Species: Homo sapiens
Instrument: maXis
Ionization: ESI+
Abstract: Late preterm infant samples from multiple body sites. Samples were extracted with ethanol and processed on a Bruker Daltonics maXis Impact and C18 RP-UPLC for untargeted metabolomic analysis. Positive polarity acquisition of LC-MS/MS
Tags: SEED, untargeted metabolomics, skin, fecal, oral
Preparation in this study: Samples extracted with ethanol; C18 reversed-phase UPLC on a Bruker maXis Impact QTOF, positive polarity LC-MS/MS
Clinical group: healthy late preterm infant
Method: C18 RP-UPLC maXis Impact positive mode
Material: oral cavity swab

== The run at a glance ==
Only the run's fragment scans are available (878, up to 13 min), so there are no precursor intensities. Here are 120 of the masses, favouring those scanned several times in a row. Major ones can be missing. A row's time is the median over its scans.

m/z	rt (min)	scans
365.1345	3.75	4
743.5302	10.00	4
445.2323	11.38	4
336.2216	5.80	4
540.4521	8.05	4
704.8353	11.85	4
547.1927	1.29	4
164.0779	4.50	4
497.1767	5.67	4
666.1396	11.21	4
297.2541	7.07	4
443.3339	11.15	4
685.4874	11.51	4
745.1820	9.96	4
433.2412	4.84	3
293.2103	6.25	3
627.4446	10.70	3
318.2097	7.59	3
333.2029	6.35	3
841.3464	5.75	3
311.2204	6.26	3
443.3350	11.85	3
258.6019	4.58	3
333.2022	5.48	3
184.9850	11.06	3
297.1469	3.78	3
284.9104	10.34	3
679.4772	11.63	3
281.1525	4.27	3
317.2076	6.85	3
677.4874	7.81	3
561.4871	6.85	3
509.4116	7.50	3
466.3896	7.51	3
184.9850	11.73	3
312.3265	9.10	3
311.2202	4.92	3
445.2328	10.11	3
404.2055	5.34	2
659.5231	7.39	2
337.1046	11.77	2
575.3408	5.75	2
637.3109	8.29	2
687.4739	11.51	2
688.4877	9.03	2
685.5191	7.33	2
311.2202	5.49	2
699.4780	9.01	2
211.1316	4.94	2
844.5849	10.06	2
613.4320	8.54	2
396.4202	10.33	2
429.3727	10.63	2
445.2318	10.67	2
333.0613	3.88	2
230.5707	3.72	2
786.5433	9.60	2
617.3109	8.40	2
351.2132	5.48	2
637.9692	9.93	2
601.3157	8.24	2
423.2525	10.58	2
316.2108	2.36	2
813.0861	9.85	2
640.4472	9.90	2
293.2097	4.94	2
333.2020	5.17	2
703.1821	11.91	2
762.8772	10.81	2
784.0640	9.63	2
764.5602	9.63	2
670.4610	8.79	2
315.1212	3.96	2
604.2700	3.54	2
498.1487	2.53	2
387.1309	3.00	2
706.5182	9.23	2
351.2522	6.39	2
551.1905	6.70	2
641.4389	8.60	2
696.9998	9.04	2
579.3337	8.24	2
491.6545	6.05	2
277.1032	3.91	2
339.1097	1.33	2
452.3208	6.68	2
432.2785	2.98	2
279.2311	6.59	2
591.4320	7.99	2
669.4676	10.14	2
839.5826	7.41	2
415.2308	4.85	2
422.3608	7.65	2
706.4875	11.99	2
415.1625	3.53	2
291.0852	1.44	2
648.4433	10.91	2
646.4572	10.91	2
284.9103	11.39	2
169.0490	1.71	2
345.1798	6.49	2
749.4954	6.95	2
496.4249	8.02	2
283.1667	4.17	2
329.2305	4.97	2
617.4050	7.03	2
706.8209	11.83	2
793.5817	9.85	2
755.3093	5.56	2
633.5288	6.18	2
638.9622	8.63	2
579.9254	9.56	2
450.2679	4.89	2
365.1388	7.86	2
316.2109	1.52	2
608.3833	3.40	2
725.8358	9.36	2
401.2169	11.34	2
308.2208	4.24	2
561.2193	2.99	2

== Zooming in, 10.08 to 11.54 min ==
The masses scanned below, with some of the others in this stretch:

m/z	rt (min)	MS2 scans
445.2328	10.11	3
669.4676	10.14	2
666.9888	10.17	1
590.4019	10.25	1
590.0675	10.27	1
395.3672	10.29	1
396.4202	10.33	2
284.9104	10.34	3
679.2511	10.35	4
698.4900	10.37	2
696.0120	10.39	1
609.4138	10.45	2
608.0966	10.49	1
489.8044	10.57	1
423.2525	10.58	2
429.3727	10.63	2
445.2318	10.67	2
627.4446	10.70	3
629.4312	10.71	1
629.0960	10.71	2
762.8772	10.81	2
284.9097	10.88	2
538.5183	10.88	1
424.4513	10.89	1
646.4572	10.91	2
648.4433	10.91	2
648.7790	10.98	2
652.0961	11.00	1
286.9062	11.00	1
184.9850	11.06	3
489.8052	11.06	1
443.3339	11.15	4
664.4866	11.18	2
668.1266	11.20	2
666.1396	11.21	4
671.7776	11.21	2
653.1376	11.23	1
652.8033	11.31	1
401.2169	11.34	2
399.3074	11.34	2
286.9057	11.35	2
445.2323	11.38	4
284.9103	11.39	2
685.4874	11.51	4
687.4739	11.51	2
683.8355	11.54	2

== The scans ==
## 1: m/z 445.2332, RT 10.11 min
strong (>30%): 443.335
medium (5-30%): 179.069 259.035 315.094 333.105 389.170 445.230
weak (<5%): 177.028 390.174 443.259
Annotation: Ion formula probably C20H39NaO7P+. Some main peaks are unassigned, so the spectrum may be mixed.

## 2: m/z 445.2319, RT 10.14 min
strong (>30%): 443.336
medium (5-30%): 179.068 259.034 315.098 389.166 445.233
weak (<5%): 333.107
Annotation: Ion formula probably C20H39NaO7P+. This ion alone may not settle the call. Some main peaks are unassigned, so the spectrum may be mixed.

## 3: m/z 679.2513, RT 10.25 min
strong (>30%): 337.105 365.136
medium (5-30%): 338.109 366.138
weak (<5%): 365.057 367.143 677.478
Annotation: Tentative formulas, best first: C26H44N2NaO17+, score 0.11.

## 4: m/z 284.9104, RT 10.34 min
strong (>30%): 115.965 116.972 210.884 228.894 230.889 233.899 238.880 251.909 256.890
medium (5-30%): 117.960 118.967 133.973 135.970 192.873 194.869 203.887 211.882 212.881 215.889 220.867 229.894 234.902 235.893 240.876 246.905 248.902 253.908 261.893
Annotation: Reads as inorganic or metal-containing ion. Estimated probability 0.80.

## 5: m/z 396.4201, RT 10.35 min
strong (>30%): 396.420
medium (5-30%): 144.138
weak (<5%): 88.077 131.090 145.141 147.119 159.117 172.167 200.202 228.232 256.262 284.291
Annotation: Ion formula C26H54NO+; adduct and structure open. This scan alone may not settle the call.

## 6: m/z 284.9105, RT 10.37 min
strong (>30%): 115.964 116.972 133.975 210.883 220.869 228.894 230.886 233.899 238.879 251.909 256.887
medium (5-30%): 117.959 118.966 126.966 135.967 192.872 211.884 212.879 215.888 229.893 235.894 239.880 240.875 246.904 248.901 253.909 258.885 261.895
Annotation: Reads as inorganic or metal-containing ion. Estimated probability 0.80.

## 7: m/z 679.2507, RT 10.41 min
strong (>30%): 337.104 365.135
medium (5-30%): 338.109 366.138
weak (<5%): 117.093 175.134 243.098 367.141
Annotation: Tentative formulas, best first: C26H44N2NaO17+, score 0.09.

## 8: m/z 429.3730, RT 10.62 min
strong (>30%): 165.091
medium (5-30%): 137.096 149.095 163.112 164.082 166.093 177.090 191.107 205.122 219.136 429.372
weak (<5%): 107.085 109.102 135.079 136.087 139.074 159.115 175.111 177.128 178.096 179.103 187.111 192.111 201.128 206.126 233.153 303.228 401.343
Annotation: Likely formula C29H48O2 ([M+H]+, ion C29H49O2+). Estimated probability 0.74.
Assigned peaks: 137.096 C9H13O+ | 149.095 C10H13O+ | 164.082 C10H12O2+• | 165.091 C10H13O2+ | 175.111 C12H15O+ | 177.090 C11H13O2+ | 191.107 C12H15O2+ | 205.122 C13H17O2+ | 219.136 C14H19O2+ | 429.372 precursor

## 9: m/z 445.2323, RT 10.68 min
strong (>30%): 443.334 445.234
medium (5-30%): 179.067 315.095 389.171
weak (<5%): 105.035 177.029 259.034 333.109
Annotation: Ion formula probably C20H39NaO7P+. Some main peaks are unassigned, so the spectrum may be mixed.

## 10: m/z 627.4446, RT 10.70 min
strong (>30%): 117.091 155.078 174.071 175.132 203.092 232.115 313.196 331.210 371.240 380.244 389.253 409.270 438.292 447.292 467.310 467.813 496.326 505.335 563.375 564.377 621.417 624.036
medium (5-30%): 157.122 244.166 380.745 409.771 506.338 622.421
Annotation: Small ions: 157.122 C9H17O2+, 117.091 C6H13O2+.

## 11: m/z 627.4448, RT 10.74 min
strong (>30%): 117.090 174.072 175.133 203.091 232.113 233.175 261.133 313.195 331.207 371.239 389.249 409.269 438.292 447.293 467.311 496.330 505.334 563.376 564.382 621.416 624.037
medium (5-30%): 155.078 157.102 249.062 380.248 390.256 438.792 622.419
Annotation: Small ions: 117.090 C6H13O2+.

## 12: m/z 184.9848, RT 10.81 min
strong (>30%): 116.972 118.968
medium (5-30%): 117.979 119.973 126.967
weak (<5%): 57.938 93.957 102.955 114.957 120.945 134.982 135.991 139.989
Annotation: Reads as inorganic or metal-containing ion. Estimated probability 0.80.

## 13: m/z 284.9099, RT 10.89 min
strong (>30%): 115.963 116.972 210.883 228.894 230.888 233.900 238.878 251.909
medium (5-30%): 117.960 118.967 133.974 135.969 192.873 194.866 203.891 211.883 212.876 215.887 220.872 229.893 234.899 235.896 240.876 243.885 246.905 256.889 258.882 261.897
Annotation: Reads as inorganic or metal-containing ion. Estimated probability 0.80.

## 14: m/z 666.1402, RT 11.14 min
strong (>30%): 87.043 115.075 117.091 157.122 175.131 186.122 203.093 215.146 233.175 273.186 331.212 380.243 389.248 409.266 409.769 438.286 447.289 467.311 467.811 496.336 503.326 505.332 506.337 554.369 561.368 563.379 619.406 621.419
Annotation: Small ions: 157.122 C9H17O2+, 117.091 C6H13O2+, 115.075 C6H11O2+.

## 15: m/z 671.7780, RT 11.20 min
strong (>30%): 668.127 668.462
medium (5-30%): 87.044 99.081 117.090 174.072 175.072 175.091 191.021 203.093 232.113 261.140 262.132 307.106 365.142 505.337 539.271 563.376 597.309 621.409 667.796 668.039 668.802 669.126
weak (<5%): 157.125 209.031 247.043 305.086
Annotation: Small ions: 99.081 C6H11O+, 87.044 C4H7O2+.

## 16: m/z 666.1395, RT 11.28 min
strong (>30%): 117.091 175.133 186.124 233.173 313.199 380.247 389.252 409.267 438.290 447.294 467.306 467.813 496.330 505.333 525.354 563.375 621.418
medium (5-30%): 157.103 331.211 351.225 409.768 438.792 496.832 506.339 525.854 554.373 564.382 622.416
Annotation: Small ions: 117.091 C6H13O2+.

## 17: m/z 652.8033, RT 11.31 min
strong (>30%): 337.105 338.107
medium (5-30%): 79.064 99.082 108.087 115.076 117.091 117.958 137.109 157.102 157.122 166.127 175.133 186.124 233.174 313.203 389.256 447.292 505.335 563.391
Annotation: Small ions: 157.122 C9H17O2+, 117.091 C6H13O2+.

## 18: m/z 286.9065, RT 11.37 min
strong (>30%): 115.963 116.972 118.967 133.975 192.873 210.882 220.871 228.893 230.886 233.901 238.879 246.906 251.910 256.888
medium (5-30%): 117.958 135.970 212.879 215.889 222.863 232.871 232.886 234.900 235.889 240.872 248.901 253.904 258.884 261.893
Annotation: Reads as inorganic or metal-containing ion. Estimated probability 0.80.

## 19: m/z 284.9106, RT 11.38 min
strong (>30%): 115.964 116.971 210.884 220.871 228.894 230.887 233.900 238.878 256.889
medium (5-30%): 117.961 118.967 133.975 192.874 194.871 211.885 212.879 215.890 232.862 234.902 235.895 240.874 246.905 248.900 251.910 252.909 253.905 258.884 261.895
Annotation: Reads as inorganic or metal-containing ion. Estimated probability 0.80.

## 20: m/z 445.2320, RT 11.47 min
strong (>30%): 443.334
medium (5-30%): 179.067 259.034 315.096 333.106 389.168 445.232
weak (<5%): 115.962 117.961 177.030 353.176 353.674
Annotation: Ion formula probably C20H39NaO7P+. Some main peaks are unassigned, so the spectrum may be mixed.

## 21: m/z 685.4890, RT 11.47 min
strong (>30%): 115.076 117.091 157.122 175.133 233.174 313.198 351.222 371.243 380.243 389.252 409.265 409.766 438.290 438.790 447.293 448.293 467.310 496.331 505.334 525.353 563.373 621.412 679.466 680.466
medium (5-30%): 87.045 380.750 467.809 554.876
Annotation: Small ions: 117.091 C6H13O2+, 115.076 C6H11O2+.

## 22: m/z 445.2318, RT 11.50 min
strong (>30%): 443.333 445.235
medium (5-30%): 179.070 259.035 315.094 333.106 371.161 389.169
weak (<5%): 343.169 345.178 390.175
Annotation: Ion formula probably C20H39NaO7P+. Some main peaks are unassigned, so the spectrum may be mixed.

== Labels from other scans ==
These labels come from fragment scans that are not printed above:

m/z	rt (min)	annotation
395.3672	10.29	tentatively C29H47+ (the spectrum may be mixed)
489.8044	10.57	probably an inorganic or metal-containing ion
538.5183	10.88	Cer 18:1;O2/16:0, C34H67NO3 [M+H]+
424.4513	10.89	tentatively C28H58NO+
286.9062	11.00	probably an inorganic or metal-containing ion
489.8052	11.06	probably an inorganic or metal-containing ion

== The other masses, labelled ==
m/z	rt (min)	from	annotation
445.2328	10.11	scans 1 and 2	tentatively C20H39NaO7P+ (the spectrum may be mixed)
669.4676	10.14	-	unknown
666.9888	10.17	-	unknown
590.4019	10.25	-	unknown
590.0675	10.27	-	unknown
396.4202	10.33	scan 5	probably C26H54NO+
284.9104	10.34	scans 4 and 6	probably an inorganic or metal-containing ion
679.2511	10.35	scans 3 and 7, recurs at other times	unknown (perhaps background, or a peak's tail)
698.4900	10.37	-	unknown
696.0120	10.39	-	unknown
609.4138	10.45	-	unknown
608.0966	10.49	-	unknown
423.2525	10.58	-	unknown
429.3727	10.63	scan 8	probably C29H48O2 [M+H]+
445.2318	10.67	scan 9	tentatively C20H39NaO7P+ (the spectrum may be mixed)
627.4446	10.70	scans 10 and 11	unknown
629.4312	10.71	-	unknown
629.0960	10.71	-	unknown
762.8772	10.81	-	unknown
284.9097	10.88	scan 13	probably an inorganic or metal-containing ion
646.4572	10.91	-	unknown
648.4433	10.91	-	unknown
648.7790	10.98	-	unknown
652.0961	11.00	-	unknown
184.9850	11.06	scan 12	probably an inorganic or metal-containing ion
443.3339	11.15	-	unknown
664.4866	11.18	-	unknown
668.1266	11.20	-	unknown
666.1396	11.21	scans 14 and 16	unknown
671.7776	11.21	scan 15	unknown
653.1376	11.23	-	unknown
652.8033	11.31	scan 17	unknown
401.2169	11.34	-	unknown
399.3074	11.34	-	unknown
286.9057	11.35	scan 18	probably an inorganic or metal-containing ion
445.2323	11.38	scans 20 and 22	tentatively C20H39NaO7P+ (the spectrum may be mixed)
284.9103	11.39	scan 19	probably an inorganic or metal-containing ion
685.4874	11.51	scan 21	unknown
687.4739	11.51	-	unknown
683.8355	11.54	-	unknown